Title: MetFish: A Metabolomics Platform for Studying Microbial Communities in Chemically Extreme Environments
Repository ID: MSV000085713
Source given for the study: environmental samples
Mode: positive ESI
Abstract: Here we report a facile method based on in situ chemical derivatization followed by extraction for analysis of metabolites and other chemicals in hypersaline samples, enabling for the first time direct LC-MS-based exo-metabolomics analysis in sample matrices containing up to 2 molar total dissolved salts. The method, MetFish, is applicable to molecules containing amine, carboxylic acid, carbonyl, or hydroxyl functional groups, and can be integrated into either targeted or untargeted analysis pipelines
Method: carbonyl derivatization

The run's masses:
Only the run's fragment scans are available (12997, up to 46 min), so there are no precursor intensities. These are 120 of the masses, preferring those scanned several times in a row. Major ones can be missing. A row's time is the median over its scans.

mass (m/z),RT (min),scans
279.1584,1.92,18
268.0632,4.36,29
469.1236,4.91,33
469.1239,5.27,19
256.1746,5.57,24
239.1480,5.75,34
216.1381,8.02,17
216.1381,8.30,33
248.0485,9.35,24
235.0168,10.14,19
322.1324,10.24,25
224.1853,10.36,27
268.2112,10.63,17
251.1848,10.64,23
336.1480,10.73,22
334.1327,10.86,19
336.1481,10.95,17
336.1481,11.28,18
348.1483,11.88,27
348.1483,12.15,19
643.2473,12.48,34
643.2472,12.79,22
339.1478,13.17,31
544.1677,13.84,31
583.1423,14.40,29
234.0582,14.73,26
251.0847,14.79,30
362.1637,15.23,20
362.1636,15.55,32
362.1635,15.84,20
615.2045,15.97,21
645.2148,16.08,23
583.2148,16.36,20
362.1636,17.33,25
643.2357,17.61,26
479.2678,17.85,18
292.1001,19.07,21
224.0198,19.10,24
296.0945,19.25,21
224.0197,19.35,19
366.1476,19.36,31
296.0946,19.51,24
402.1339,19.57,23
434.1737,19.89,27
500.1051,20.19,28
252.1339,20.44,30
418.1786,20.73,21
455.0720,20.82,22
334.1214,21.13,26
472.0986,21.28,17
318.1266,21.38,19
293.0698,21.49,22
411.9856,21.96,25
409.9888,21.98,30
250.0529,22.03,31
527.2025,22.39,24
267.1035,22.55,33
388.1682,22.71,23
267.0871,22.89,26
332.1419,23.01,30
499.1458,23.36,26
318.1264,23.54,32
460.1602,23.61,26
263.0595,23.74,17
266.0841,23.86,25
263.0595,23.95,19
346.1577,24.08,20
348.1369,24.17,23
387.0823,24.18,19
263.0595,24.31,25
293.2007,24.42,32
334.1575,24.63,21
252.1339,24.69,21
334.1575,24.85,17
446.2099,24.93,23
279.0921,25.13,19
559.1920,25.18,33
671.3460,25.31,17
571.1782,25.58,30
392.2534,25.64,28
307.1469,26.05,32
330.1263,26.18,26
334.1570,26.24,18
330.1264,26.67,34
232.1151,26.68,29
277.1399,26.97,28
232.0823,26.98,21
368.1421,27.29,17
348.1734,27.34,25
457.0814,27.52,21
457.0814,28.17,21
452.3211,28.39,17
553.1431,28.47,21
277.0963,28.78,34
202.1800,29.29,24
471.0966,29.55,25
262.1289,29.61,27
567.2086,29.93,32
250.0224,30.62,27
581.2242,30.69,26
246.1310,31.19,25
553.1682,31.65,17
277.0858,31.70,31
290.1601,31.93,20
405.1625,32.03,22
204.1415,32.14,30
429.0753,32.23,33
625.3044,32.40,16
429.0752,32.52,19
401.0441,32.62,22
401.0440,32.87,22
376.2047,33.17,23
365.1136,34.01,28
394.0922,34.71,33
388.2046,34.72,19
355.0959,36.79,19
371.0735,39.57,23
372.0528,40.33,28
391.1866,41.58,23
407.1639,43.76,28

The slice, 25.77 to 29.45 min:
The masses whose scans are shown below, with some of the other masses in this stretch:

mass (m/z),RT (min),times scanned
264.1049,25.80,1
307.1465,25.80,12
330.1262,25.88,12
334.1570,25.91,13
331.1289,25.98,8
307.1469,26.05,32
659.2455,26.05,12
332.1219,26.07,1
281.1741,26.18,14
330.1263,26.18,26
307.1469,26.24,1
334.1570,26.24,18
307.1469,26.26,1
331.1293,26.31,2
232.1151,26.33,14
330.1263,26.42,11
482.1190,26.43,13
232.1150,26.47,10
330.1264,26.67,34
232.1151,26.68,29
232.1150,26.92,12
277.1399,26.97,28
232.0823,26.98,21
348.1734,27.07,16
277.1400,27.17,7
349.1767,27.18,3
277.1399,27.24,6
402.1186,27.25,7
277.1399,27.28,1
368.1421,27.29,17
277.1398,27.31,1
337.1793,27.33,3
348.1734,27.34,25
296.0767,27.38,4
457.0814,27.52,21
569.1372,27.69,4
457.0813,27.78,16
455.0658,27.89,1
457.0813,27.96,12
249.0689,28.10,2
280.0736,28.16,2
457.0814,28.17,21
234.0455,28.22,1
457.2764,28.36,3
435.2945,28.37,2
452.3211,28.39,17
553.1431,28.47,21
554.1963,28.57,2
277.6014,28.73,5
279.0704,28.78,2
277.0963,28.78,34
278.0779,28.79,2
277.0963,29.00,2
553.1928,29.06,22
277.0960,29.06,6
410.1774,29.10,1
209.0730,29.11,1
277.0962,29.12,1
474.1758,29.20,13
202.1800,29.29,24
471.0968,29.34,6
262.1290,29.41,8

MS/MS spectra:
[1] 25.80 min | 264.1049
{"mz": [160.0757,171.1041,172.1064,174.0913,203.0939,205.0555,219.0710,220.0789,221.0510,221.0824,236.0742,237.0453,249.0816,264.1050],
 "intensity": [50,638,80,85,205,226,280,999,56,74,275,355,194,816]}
Ion C14H18NO2S+, likely [M+H]+ of C14H17NO2S; structure open. Confidence 0.91.
Possible structures for C14H17NO2S [M+H]+ (probability):
15% ethyl (R)-5-(dimethylamino)naphthalene-1-sulfinate, CCOS(=O)c1cccc2c(N(C)C)cccc12
85% something else

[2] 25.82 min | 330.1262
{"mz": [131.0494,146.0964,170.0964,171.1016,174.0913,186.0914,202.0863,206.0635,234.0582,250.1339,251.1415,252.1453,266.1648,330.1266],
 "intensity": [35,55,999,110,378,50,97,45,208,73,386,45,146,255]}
Ion C17H20N3O2S+, likely [M+H]+ of C17H19N3O2S; structure open. Confidence 0.99. Class: Naphthalenes.
Possible structures for C17H19N3O2S [M+H]+ (probability):
15% Cc1cc(C)n(S(=O)(=O)c2cccc3c(N(C)C)cccc23)n1 (in silico)
85% something else

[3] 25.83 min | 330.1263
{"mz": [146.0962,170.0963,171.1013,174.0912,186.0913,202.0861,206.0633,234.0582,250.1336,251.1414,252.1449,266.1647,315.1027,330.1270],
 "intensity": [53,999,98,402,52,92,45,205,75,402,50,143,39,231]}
Ion C17H20N3O2S+, likely [M+H]+ of C17H19N3O2S; structure open. Confidence 0.99. Class: Naphthalenes.
Possible structures for C17H19N3O2S [M+H]+ (probability):
15% Cc1cc(C)n(S(=O)(=O)c2cccc3c(N(C)C)cccc23)n1 (in silico)
85% something else

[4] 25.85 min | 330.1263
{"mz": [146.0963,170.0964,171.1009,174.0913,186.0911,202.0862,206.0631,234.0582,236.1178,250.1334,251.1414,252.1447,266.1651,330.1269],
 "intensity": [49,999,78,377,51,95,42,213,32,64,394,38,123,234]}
Ion C17H20N3O2S+, likely [M+H]+ of C17H19N3O2S; structure open. Confidence 0.99.
Possible structures for C17H19N3O2S [M+H]+ (probability):
15% Cc1cc(C)n(S(=O)(=O)c2cccc3c(N(C)C)cccc23)n1 (in silico)
85% something else

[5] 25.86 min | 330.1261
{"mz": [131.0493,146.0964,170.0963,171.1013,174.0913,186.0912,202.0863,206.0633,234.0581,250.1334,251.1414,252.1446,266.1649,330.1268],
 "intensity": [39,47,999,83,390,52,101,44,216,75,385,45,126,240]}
Ion C17H20N3O2S+, likely [M+H]+ of C17H19N3O2S; structure open. Confidence 0.99. Class: Naphthalenes.
Possible structures for C17H19N3O2S [M+H]+ (probability):
15% Cc1cc(C)n(S(=O)(=O)c2cccc3c(N(C)C)cccc23)n1 (in silico)
85% something else

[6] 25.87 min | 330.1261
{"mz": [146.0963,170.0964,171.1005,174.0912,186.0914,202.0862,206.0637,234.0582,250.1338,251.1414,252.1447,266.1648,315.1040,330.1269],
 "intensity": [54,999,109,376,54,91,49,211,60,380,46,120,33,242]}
Ion C17H20N3O2S+, likely [M+H]+ of C17H19N3O2S; structure open. Confidence 0.99. Class: Naphthalenes.
Possible structures for C17H19N3O2S [M+H]+ (probability):
15% Cc1cc(C)n(S(=O)(=O)c2cccc3c(N(C)C)cccc23)n1 (in silico)
85% something else

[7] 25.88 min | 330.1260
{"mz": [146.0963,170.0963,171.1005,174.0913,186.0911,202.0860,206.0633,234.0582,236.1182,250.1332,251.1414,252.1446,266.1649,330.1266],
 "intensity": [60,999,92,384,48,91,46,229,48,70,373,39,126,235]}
Ion C17H20N3O2S+, likely [M+H]+ of C17H19N3O2S; structure open. Confidence 0.99. Class: Naphthalenes.
Possible structures for C17H19N3O2S [M+H]+ (probability):
15% Cc1cc(C)n(S(=O)(=O)c2cccc3c(N(C)C)cccc23)n1 (in silico)
85% something else

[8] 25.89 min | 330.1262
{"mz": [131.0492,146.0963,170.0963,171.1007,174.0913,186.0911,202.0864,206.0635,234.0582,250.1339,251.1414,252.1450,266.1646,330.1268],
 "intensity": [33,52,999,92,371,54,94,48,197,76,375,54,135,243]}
Ion C17H20N3O2S+, likely [M+H]+ of C17H19N3O2S; structure open. Confidence 0.99. Class: Naphthalenes.
Possible structures for C17H19N3O2S [M+H]+ (probability):
15% Cc1cc(C)n(S(=O)(=O)c2cccc3c(N(C)C)cccc23)n1 (in silico)
85% something else

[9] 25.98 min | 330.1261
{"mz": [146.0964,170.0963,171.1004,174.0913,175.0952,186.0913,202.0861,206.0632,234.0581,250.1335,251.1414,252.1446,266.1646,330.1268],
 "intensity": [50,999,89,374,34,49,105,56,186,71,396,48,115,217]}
Ion C17H20N3O2S+, likely [M+H]+ of C17H19N3O2S; structure open. Confidence 0.99.
Possible structures for C17H19N3O2S [M+H]+ (probability):
15% Cc1cc(C)n(S(=O)(=O)c2cccc3c(N(C)C)cccc23)n1 (in silico)
85% something else

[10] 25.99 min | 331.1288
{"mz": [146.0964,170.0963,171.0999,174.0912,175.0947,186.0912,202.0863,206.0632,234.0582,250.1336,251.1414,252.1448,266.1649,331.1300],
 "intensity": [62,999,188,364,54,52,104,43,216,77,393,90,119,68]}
Ion C17H20N3O2S+, likely [M+H]+ of C17H19N3O2S; structure open. Confidence 0.90. Class: Naphthalenes. The selected precursor is its M+1 isotope peak.

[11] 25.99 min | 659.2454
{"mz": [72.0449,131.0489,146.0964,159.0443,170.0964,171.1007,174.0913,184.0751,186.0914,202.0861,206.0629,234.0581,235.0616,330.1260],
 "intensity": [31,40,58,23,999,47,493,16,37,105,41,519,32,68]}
Best ion formula, uncertain: C34H39N6O4S2+. Confidence 0.79. Class: Naphthalenes.
Possible structures for C17H19N3O2S [2M+H]+ (probability):
17% Cc1cc(C)n(S(=O)(=O)c2cccc3c(N(C)C)cccc23)n1 (in silico)
4% Cc1cc(C)n(S(=O)(=O)c2ccc3c(N(C)C)cccc3c2)n1
79% something else

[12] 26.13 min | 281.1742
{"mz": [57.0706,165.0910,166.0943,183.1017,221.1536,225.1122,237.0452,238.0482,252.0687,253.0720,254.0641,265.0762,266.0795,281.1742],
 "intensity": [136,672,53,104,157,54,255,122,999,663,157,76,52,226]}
Neutral losses: C2H4O2 to 221.1536. Best ion formula, uncertain: C16H25O4+. Some main peaks are unassigned, so the spectrum may be mixed.

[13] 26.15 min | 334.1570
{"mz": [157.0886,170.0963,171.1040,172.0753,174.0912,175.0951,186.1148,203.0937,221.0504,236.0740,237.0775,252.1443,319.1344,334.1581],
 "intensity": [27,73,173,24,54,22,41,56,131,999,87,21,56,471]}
Ion C17H24N3O2S+, likely [M+H]+ of C17H23N3O2S; structure open. Confidence 0.89. Class: Naphthalenes.

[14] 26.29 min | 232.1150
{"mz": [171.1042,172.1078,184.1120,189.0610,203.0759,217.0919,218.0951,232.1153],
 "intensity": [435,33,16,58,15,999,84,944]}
Ion C14H18NS+, likely [M+H]+ of C14H17NS; structure open. Confidence 0.92.

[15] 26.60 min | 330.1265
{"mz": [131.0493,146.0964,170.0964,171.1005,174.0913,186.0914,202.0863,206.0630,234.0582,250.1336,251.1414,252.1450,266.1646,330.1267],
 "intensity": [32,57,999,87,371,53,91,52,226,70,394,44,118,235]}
Ion C17H20N3O2S+, likely [M+H]+ of C17H19N3O2S; structure open. Confidence 0.99. Class: Naphthalenes.
Possible structures for C17H19N3O2S [M+H]+ (probability):
15% Cc1cc(C)n(S(=O)(=O)c2cccc3c(N(C)C)cccc23)n1 (in silico)
85% something else

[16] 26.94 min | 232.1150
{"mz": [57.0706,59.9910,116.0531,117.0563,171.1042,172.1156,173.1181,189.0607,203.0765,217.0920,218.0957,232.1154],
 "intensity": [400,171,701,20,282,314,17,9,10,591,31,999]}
Best ion formula, uncertain: C14H18NS+. Confidence 0.62.

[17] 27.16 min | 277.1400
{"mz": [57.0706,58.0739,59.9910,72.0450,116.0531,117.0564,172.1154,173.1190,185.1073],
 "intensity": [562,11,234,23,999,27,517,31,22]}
Ion C12H25N2OS2+, likely [M+H]+ of C12H24N2OS2; structure open. Confidence 0.93.
Possible structures for C12H24N2OS2 [M+H]+ (probability):
10% CCCCN(CCCC)C(=S)SC(=O)N(C)C (in silico)
90% something else

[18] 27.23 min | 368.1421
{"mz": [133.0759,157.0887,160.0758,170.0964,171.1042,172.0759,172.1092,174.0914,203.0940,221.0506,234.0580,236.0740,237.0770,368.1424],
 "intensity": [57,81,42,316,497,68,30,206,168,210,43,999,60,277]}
Tentatively Cc1ccccc1C=NNS(=O)(=O)c1cccc2c(N(C)C)cccc12 or a related isomer (C20H21N3O2S, [M+H]+). Confidence 0.50.

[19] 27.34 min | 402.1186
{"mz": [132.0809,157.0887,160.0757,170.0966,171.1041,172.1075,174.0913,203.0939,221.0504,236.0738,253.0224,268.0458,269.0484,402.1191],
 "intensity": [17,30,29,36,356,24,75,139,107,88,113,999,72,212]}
Candidate ion formulas, none certain: C20H20NO8+ 0.72. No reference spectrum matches.

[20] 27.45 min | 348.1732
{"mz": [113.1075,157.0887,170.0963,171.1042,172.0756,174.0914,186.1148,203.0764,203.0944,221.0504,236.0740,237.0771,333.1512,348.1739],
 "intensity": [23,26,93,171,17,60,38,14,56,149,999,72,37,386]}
Ion C18H26N3O2S+, likely [M+H]+ of C18H25N3O2S; structure open. Confidence 0.89.

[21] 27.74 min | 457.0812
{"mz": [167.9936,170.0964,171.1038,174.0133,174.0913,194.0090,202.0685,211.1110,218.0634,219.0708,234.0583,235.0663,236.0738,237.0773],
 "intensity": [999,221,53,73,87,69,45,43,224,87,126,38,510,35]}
Best ion formula, uncertain: C21H21N4O2S3+. Confidence 0.88.

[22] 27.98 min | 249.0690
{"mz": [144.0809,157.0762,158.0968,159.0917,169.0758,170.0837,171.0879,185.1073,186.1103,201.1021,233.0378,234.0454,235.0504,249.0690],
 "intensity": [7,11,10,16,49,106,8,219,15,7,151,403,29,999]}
Ion C12H13N2O2S+, likely [M+H]+ of C12H12N2O2S; structure open. Confidence 0.95.

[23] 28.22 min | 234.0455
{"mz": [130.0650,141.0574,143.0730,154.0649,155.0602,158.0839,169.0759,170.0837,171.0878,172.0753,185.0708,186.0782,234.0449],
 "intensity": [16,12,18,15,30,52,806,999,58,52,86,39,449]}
Candidate ion formulas, none certain: C7H13N3O2PS+ 0.29. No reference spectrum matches.

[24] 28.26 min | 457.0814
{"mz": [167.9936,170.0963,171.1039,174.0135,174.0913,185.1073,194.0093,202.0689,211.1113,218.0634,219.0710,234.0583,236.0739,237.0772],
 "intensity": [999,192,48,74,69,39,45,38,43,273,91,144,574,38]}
Best ion formula, uncertain: C21H21N4O2S3+. Confidence 0.88.

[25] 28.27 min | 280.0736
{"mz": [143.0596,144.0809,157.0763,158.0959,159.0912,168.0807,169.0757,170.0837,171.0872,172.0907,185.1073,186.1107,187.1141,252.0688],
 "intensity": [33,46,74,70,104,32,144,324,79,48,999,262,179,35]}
Candidate ion formulas, none certain: C12H14N3O3S+ 0.25. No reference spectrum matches.

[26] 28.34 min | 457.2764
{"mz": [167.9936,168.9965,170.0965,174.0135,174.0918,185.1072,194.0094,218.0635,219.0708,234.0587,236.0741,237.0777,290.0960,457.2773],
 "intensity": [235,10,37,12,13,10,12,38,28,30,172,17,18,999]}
Ion formula C22H42NaO8+; adduct and structure open. Another ion of the same compound would help confirm this.

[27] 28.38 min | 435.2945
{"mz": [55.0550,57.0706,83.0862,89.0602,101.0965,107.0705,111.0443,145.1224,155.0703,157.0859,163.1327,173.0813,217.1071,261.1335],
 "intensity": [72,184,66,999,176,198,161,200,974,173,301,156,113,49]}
Bis[2-(2-butoxyethoxy)ethyl] hexandioate, C22H42O8, [M+H]+, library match (level 2). SMILES CCCCOCCOCCOC(=O)CCCCC(=O)OCCOCCOCCCC

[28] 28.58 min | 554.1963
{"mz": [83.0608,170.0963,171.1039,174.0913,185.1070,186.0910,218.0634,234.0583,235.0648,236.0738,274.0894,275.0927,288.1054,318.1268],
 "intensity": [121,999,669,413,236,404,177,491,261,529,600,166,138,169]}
Ion C28H33N4O4S2+, likely [M+H]+ of C28H32N4O4S2; structure open. The selected precursor is its M+1 isotope peak. Confidence 0.81.

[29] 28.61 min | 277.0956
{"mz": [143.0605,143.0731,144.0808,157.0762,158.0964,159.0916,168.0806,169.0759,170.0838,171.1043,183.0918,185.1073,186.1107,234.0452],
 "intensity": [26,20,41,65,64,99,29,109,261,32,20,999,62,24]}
Candidate ion formulas, none certain: C17H13N2O2+ 0.54. The first would be C17H12N2O2 as [M+H]+. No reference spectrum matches.

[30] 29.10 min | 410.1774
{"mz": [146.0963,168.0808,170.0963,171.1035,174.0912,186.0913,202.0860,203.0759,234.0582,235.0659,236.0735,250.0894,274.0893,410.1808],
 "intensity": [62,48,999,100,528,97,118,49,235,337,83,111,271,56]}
Candidate ion formulas, none certain: C24H28NO3S+ 0.47; C27H24NO3+ 0.32; C18H29NNaO8+ 0.14. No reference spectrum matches.

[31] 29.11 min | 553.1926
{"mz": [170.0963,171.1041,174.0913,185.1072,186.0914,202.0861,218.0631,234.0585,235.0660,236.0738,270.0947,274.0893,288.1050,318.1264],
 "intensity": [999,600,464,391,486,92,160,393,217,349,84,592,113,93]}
Ion C28H33N4O4S2+, likely [M+H]+ of C28H32N4O4S2; structure open. Confidence 0.90.

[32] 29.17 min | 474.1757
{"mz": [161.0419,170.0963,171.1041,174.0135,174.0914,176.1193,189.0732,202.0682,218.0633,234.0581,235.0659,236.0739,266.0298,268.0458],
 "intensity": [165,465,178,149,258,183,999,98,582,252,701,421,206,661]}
Best ion formula, uncertain: C25H32NO4S2+. Confidence 0.67.

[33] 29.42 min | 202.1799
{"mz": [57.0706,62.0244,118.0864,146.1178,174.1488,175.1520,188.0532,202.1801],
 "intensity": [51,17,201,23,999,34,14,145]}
Neutral losses: C2H4 to 174.1488. Tentatively ethyl N,N-dibutylcarbamate, CCCCN(CCCC)C(=O)OCC or a related isomer (C11H23NO2, [M+H]+). Confidence 0.52.
Possible structures for C11H23NO2 [M+H]+ (probability):
45% ethyl N,N-dibutylcarbamate, CCCCN(CCCC)C(=O)OCC
55% something else

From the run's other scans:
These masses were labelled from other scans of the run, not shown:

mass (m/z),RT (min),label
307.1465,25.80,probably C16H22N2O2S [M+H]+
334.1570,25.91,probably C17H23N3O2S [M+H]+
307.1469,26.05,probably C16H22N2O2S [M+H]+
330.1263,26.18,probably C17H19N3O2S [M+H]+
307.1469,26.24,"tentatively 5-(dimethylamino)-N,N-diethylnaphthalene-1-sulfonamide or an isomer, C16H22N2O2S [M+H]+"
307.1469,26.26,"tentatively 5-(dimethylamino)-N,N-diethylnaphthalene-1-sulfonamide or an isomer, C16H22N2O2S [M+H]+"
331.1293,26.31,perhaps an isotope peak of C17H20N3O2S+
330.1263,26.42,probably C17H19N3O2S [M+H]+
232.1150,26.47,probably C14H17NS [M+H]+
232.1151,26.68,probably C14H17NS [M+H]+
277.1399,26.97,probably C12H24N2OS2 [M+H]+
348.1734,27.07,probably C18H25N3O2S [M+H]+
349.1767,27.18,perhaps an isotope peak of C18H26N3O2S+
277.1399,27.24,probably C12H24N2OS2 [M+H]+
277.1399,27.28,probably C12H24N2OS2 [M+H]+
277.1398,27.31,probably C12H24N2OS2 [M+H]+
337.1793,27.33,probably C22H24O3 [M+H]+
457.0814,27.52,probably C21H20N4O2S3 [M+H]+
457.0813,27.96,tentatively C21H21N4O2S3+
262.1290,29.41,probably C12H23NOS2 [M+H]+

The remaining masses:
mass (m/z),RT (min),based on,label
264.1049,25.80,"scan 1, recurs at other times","probably C14H17NO2S [M+H]+ (perhaps background, or a peak's tail)"
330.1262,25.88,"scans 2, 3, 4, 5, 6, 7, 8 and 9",probably C17H19N3O2S [M+H]+
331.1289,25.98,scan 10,perhaps an isotope peak of C17H20N3O2S+
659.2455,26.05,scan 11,tentatively C34H39N6O4S2+
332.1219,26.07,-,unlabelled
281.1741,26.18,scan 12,tentatively C16H25O4+ (the spectrum may be mixed)
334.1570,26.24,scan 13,probably C17H23N3O2S [M+H]+
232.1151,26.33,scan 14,probably C14H17NS [M+H]+
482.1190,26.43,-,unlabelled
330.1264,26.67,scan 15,probably C17H19N3O2S [M+H]+
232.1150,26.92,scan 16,tentatively C14H18NS+
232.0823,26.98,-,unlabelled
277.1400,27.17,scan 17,probably C12H24N2OS2 [M+H]+
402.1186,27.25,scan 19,unlabelled
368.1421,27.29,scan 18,"tentatively Cc1ccccc1C=NNS(=O)(=O)c1cccc2c(N(C)C)cccc12 or an isomer, C20H21N3O2S [M+H]+"
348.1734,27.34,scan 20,probably C18H25N3O2S [M+H]+
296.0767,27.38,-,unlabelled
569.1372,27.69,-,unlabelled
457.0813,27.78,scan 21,tentatively C21H21N4O2S3+
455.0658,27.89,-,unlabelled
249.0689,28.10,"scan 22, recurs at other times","probably C12H12N2O2S [M+H]+ (perhaps background, or a peak's tail)"
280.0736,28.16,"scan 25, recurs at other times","unlabelled (perhaps background, or a peak's tail)"
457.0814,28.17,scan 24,tentatively C21H21N4O2S3+
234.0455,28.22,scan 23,unlabelled
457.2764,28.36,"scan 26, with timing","probably [M+Na]+ of the molecule that gives 435.2945 (putatively Bis[2-(2-butoxyethoxy)ethyl] hexandioate), usually a lab contaminant"
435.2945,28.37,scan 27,"putatively Bis[2-(2-butoxyethoxy)ethyl] hexandioate, C22H42O8 [M+H]+, usually a lab contaminant"
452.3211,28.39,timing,"probably [M+NH4]+ of the molecule that gives 435.2945 (putatively Bis[2-(2-butoxyethoxy)ethyl] hexandioate), usually a lab contaminant"
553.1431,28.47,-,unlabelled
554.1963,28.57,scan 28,perhaps an isotope peak of C28H33N4O4S2+
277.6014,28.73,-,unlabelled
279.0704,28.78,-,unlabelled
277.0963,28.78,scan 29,unlabelled
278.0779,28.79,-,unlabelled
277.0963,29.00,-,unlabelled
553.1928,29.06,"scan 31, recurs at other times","probably C28H32N4O4S2 [M+H]+ (perhaps background, or a peak's tail)"
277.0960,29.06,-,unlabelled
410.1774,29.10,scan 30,unlabelled
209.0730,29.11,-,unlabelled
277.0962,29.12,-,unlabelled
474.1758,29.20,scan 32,tentatively C25H32NO4S2+
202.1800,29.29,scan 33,"tentatively ethyl N,N-dibutylcarbamate or an isomer, C11H23NO2 [M+H]+"
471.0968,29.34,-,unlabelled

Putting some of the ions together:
- At 28.37 min, 3 masses probably come from one molecule, putatively Bis[2-(2-butoxyethoxy)ethyl] hexandioate (C22H42O8), usually a lab contaminant: 435.2945 [M+H]+, 457.2764 [M+Na]+ and 452.3211 [M+NH4]+.